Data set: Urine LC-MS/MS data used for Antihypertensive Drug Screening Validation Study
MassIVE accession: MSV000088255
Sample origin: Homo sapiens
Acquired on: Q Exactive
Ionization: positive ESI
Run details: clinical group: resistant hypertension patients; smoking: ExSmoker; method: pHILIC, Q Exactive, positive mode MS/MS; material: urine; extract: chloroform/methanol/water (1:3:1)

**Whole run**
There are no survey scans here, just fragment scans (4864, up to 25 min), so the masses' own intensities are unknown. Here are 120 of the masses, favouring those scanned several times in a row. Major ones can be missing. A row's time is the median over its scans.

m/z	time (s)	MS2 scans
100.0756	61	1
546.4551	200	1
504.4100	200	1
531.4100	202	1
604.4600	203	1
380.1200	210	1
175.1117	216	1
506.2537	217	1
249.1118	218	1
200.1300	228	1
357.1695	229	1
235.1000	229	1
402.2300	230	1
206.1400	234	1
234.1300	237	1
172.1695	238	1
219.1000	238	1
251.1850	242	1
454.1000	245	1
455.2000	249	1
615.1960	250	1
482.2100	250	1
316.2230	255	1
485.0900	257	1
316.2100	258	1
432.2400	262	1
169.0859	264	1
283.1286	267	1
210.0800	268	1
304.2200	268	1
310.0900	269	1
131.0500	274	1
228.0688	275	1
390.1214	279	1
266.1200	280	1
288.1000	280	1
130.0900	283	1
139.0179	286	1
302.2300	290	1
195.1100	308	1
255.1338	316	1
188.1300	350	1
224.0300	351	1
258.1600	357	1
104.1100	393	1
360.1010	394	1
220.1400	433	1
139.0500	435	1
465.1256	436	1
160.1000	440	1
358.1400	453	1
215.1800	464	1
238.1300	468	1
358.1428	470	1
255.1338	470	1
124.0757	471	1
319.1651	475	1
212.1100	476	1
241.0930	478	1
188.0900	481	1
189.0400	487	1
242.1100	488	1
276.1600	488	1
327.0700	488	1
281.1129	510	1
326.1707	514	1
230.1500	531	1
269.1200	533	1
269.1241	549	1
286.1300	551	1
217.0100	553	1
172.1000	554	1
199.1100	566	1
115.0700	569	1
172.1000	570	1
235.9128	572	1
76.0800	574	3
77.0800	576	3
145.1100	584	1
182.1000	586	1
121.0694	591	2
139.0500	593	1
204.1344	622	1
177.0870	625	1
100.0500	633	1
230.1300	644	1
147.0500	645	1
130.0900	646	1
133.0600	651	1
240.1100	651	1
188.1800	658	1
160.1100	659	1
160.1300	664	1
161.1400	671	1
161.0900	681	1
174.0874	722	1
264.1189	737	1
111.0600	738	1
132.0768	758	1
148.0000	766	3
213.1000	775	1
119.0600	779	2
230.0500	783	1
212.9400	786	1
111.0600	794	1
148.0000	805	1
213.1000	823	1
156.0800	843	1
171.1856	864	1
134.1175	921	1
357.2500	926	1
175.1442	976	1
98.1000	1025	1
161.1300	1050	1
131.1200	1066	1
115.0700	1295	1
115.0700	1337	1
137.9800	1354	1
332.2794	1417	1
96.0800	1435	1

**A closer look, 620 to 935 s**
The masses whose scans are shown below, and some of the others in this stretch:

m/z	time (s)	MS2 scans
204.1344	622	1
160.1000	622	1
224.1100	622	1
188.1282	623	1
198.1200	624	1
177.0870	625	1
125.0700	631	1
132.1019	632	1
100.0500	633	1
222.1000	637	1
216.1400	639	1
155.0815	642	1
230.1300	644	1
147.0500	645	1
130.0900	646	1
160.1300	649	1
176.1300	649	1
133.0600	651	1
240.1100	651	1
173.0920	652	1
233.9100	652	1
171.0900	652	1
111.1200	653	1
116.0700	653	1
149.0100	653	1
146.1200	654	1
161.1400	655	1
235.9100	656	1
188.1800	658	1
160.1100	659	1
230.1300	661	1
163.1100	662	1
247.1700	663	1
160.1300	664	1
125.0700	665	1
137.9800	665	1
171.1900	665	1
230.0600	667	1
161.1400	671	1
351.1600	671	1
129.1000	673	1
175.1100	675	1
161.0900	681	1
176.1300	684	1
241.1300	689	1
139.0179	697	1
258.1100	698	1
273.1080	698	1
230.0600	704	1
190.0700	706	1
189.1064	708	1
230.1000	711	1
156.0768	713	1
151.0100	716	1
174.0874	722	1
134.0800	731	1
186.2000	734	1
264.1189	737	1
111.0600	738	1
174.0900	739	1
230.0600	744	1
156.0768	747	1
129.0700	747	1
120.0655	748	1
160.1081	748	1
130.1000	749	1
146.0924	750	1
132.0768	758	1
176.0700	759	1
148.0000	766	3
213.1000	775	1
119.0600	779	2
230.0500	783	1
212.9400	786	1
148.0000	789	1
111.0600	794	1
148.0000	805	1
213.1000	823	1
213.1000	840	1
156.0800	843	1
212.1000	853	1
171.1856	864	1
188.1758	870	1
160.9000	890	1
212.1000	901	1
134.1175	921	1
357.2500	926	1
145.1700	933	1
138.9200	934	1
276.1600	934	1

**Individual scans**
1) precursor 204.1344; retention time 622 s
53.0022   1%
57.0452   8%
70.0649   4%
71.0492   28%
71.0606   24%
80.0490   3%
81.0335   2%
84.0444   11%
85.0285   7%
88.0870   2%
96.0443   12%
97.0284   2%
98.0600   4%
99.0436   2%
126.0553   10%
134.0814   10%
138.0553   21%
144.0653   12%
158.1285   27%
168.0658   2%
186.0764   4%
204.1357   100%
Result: Small ions: 158.1285 C7H16N3O+, 144.0653 C6H10NO3+, 134.0814 C5H12NO3+, 98.0600 C5H8NO+, 96.0443 C5H6NO+, 88.0870 C3H10N3+, 85.0285 C4H5O2+, 84.0444 C4H6NO+, 81.0335 C5H5O+, 80.0490 C5H6N+, 71.0606 C3H7N2+, 71.0492 C4H7O+, 70.0649 C4H8N+, 57.0452 C2H5N2+.

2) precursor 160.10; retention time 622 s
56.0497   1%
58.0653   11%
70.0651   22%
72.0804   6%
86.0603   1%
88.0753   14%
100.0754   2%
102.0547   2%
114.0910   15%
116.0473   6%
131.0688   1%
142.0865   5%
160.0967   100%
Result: Not annotated.

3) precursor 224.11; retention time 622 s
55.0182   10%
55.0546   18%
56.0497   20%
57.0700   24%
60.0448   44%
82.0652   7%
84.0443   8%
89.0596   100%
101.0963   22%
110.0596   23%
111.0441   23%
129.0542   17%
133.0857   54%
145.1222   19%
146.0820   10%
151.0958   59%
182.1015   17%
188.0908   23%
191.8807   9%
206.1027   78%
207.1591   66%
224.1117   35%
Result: Small ions: 84.0443 C4H6NO+, 82.0652 C5H8N+, 60.0448 C2H6NO+, 57.0700 C4H9+, 56.0497 C3H6N+, 55.0546 C4H7+, 55.0182 C3H3O+.

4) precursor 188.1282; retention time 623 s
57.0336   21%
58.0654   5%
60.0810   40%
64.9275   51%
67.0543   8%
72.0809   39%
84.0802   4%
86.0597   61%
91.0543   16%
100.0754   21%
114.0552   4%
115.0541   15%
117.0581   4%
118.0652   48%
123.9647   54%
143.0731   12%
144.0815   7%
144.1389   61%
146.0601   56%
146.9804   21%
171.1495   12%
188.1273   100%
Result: Small ions: 144.1389 C8H18NO+, 114.0552 C5H8NO2+, 86.0597 C4H8NO+, 84.0802 C5H10N+, 72.0809 C4H10N+, 67.0543 C5H7+, 60.0810 C3H10N+, 58.0654 C3H8N+, 57.0336 C3H5O+.

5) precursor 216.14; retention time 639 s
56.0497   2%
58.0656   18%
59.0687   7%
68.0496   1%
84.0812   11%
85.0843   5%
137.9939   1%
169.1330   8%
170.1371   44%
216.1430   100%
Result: Small ions: 84.0812 C5H10N+, 58.0656 C3H8N+.

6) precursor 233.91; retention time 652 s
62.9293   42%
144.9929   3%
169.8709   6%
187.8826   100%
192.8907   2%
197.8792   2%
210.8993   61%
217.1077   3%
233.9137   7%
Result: Likely inorganic or metal-containing ion.

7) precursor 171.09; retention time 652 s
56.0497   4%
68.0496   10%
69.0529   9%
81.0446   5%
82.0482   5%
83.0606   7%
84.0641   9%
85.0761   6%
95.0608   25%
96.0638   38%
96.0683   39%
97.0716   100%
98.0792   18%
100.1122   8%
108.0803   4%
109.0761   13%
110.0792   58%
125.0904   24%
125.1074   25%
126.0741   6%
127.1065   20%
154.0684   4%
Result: Small ions: 109.0761 C6H9N2+, 95.0608 C5H7N2+, 83.0606 C4H7N2+, 68.0496 C4H6N+.

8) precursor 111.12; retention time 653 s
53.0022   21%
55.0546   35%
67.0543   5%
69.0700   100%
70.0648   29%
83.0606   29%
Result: No annotation.

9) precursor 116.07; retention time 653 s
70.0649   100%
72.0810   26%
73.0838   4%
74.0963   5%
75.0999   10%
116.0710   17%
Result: Small ions: 72.0810 C4H10N+, 70.0649 C4H8N+.

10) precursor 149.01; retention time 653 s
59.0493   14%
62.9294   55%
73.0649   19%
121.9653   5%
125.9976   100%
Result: No annotation.

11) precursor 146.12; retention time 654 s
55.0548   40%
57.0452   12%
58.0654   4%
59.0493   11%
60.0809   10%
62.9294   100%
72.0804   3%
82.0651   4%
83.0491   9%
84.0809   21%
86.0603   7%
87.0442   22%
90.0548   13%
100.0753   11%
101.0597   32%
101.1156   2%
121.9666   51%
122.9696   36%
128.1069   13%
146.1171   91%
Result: Small ions: 55.0548 C4H7+.

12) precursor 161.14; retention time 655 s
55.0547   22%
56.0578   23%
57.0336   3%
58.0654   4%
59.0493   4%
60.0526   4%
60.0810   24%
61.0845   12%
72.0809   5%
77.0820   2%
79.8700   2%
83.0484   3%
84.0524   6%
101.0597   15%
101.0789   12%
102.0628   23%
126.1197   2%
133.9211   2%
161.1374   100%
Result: Small ions: 72.0809 C4H10N+, 60.0810 C3H10N+, 58.0654 C3H8N+.

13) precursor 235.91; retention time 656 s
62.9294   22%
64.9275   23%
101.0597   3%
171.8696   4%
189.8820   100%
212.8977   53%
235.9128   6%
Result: Likely inorganic or metal-containing ion.

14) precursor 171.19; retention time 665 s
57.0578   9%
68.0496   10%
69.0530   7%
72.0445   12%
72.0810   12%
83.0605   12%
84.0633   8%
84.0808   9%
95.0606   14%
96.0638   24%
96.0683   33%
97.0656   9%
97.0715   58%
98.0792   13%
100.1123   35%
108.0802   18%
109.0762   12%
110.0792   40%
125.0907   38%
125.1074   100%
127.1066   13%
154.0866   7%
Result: No annotation.

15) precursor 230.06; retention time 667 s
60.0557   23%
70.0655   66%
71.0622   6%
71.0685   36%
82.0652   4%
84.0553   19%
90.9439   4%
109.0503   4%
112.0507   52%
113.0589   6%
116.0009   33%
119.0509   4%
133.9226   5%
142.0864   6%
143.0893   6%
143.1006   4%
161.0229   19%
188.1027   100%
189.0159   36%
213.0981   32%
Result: Small ions: 142.0864 C7H12NO2+, 112.0507 C4H6N3O+, 84.0553 C3H6N3+, 70.0655 C4H8N+.

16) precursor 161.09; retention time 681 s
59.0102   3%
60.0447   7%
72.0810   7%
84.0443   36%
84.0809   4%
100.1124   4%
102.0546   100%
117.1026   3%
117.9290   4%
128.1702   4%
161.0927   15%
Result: Small ions: 102.0546 C4H8NO2+.

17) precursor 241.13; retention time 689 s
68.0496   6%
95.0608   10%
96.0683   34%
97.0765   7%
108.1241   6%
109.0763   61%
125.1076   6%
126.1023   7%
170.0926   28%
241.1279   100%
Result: Level 2: Anserine | C10H16N4O3 | [M+H]+ | C(=O)(O)C(Cc1cncn1C)NC(=O)CCN.
Peak assignments: 95.0608 C5H7N2+ from *Cc1cncn1C; 97.0765 C5H9N2+ from *Cc1cncn1C; 109.0763 C6H9N2+; 126.1023 C6H12N3+; 170.0926 C7H12N3O2+ from *NC(Cc1cncn1C)C(=O)O; 241.1279 C10H17N4O3+ precursor

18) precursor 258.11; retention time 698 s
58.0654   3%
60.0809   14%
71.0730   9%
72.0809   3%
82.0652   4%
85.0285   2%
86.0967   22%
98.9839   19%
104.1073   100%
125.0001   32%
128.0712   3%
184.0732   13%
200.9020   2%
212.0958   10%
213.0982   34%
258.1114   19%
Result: Putatively Glycero-3-phosphocholine (C8H20NO6P, [M+H]+): C[N+](C)(C)CCOP(=O)([O-])OCC(O)CO.
Peak assignments: 58.0654 C3H8N+; 60.0809 C3H10N+; 86.0967 C5H12N+; 98.9839 H4O4P+; 104.1073 C5H14NO+; 125.0001 C2H6O4P+; 184.0732 C5H15NO4P+ (C3H6O2 lost); 258.1114 C8H21NO6P+ precursor

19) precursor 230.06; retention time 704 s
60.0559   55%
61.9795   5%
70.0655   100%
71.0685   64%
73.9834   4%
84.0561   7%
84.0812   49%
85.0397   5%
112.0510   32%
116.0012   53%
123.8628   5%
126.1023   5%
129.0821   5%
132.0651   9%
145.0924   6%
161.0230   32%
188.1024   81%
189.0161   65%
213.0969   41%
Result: Small ions: 85.0397 C3H5N2O+, 84.0812 C5H10N+, 70.0655 C4H8N+.

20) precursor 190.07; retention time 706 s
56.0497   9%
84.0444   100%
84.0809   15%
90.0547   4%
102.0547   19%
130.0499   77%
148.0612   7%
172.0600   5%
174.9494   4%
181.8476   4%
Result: Neutral formula C7H11NO5 ([M+H]+); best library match N-acetyl-dl-glutamic acid, SMILES CC(=O)NC(CCC(=O)O)C(=O)O. Regioisomers cannot be ruled out by MS2.
Peak assignments: 56.0497 C3H6N+; 84.0444 C4H6NO+; 102.0547 C4H8NO2+ (C3H4O3 lost); 130.0499 C5H8NO3+ from *CC(NC(C)=O)C(=O)O; 148.0612 C5H10NO4+ (C2H2O lost); 172.0600 C7H10NO4+ (H2O lost)

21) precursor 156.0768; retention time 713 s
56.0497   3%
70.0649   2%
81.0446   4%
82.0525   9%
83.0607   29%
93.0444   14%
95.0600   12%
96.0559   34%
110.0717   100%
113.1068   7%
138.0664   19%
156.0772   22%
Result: [M+H]+ of C6H9N3O2. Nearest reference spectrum histidine, NC(Cc1cnc[nH]1)C(=O)O; the fit is partial, so an isomer is as likely.
Peak assignments: 56.0497 C3H6N+; 81.0446 C4H5N2+ (C2H5NO2 lost); 83.0607 C4H7N2+ (C2H3NO2 lost); 93.0444 C5H5N2+ (CH5NO2 lost); 95.0600 C5H7N2+ (CH3NO2 lost); 110.0717 C5H8N3+ (CH2O2 lost); 156.0772 C6H10N3O2+ precursor

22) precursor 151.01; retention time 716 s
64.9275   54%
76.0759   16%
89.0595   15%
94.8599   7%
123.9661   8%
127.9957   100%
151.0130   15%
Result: Unknown.

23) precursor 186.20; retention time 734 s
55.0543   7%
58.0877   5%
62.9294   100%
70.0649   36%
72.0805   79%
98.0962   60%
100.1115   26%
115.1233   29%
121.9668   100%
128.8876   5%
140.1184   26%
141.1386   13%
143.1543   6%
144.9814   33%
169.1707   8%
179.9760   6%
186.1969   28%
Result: Not annotated.

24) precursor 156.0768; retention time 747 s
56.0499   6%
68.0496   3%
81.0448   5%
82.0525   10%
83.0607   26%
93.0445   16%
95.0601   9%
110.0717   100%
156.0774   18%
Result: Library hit: histidine; C6H9N3O2; [M+H]+; NC(Cc1cnc[nH]1)C(=O)O.
Peak assignments: 56.0499 C3H6N+; 68.0496 C4H6N+ (C2H4N2O2 lost); 81.0448 C4H5N2+ from *Cc1cnc[nH]1; 83.0607 C4H7N2+ from *Cc1cnc[nH]1; 93.0445 C5H5N2+ (CH5NO2 lost); 95.0601 C5H7N2+ (CH3NO2 lost); 110.0717 C5H8N3+ histidine immonium; 156.0774 C6H10N3O2+ precursor

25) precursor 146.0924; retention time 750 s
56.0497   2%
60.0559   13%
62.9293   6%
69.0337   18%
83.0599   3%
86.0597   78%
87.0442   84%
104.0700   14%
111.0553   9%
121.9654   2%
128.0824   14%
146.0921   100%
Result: 4-guanidinobutanoic acid, C5H11N3O2, [M+H]+, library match (level 2). SMILES N=C(N)NCCCC(=O)O.
Peak assignments: 69.0337 C4H5O+ (CH7N3O lost); 83.0599 C4H7N2+ (CH5NO2 lost); 86.0597 C4H8NO+ (CH4N2O lost); 87.0442 C4H7O2+ from *CCCC(=O)O; 104.0700 C4H10NO2+ (CH2N2 lost); 111.0553 C5H7N2O+ (H2O + NH3 lost); 128.0824 C5H10N3O+ (H2O lost); 146.0921 C5H12N3O2+ precursor

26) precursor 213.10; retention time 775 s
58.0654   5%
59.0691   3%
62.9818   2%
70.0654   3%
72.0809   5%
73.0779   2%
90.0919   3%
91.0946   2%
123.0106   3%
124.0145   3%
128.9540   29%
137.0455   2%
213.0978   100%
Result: Small ions: 90.0919 C4H12NO+, 72.0809 C4H10N+, 70.0654 C4H8N+, 58.0654 C3H8N+.

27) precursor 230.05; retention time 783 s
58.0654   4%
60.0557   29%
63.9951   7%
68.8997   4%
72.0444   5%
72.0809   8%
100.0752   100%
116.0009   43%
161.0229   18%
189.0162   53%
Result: Small ions: 72.0809 C4H10N+, 72.0444 C3H6NO+.

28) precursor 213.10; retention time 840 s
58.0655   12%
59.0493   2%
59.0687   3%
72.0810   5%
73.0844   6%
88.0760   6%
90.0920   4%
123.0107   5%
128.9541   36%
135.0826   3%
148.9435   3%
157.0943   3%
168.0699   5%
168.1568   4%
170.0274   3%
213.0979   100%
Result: Small ions: 90.0920 C4H12NO+, 88.0760 C4H10NO+, 72.0810 C4H10N+, 59.0493 C3H7O+, 58.0655 C3H8N+.

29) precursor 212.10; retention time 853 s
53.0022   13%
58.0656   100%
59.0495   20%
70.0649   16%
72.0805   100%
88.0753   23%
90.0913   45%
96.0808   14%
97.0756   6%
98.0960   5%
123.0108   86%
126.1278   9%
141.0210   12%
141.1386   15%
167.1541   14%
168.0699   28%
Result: Small ions: 97.0756 C5H9N2+, 90.0913 C4H12NO+, 88.0753 C4H10NO+, 72.0805 C4H10N+, 70.0649 C4H8N+, 59.0495 C3H7O+, 58.0656 C3H8N+.

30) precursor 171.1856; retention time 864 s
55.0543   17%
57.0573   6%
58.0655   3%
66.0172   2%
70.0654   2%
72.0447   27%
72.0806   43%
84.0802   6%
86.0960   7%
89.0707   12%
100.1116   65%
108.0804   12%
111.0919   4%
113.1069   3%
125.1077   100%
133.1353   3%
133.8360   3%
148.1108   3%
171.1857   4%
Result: Small ions: 100.1116 C6H14N+, 86.0960 C5H12N+, 84.0802 C5H10N+, 72.0806 C4H10N+, 55.0543 C4H7+.

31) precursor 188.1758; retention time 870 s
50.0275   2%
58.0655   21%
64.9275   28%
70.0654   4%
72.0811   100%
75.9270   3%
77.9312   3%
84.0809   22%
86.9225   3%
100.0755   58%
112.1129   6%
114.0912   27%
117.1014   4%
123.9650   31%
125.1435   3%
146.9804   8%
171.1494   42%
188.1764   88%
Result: Formula C9H21N3O, ion [M+H]+. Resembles N1-Acetylspermidine (CC(=O)NCCCNCCCCN) but not peak for peak; possibly an isomer.
Peak assignments: 58.0655 C3H8N+; 70.0654 C4H8N+; 72.0811 C4H10N+; 84.0809 C5H10N+; 100.0755 C5H10NO+ (C4H12N2 lost); 112.1129 C7H14N+ (C2H8N2O lost); 114.0912 C6H12NO+ (C3H10N2 lost); 117.1014 C5H13N2O+ (C4H9N lost); 171.1494 C9H19N2O+ (NH3 lost); 188.1764 C9H22N3O+ precursor

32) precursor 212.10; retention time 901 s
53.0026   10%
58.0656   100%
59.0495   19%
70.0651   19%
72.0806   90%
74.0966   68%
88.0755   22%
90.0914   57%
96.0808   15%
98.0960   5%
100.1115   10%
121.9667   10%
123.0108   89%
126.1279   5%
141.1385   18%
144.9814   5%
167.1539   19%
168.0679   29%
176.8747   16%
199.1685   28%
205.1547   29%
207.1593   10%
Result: Small ions: 90.0914 C4H12NO+, 88.0755 C4H10NO+, 74.0966 C4H12N+, 72.0806 C4H10N+, 70.0651 C4H8N+, 59.0495 C3H7O+, 58.0656 C3H8N+.

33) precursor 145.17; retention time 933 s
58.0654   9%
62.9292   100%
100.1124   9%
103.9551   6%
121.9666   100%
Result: Small ions: 100.1124 C6H14N+, 58.0654 C3H8N+.

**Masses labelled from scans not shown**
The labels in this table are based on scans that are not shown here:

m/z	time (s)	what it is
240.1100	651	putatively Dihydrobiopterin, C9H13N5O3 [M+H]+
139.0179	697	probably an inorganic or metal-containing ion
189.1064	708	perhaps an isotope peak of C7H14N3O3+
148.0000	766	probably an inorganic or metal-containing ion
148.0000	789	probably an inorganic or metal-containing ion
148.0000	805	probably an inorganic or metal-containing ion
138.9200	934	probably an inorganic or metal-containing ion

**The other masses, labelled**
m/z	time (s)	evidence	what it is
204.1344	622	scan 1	unassigned
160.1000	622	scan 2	unassigned
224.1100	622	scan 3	unassigned
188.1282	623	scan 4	unassigned
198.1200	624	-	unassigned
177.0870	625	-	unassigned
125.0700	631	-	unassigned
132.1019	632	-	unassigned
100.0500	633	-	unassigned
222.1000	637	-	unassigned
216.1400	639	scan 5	unassigned
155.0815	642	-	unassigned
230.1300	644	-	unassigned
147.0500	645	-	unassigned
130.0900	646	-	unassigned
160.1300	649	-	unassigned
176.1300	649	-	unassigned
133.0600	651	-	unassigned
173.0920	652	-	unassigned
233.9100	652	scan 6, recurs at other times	probably an inorganic or metal-containing ion (perhaps background, or a peak's tail)
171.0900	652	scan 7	unassigned
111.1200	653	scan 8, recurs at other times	unassigned (perhaps background, or a peak's tail)
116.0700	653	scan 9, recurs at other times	unassigned (perhaps background, or a peak's tail)
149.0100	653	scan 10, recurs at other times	unassigned (perhaps background, or a peak's tail)
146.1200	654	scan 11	unassigned
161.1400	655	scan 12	unassigned
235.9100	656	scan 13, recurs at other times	probably an inorganic or metal-containing ion (perhaps background, or a peak's tail)
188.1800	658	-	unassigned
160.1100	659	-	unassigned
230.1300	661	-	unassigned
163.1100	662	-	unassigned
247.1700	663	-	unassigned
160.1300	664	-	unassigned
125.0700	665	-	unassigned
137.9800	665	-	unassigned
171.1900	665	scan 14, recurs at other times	unassigned (perhaps background, or a peak's tail)
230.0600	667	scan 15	unassigned
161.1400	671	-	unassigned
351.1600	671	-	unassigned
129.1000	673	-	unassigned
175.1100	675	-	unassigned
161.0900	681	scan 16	unassigned
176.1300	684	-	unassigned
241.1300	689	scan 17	putatively Anserine, C10H16N4O3 [M+H]+
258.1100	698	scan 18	putatively Glycero-3-phosphocholine, C8H20NO6P [M+H]+
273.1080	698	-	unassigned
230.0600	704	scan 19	unassigned
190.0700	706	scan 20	putatively N-acetyl-dl-glutamic acid, C7H11NO5 [M+H]+
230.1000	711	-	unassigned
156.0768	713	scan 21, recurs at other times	tentatively histidine or an isomer, C6H9N3O2 [M+H]+ (perhaps background, or a peak's tail)
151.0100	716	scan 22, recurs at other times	unassigned (perhaps background, or a peak's tail)
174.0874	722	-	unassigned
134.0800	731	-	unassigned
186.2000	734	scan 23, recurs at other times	unassigned (perhaps background, or a peak's tail)
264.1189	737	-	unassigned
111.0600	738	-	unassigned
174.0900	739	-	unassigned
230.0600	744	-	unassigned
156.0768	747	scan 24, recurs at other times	putatively histidine, C6H9N3O2 [M+H]+ (perhaps background, or a peak's tail)
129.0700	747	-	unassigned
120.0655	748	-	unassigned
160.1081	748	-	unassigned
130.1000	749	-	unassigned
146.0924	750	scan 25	putatively 4-guanidinobutanoic acid, C5H11N3O2 [M+H]+
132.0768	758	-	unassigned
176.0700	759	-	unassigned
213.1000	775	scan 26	unassigned
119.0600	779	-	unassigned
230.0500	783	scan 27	unassigned
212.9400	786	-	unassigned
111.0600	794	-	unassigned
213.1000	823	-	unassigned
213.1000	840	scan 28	unassigned
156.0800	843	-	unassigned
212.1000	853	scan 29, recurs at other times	unassigned (perhaps background, or a peak's tail)
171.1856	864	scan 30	unassigned
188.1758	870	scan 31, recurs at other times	tentatively N1-Acetylspermidine or an isomer, C9H21N3O [M+H]+ (perhaps background, or a peak's tail)
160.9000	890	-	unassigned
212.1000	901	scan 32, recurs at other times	unassigned (perhaps background, or a peak's tail)
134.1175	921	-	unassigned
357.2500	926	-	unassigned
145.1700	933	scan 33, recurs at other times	unassigned (perhaps background, or a peak's tail)
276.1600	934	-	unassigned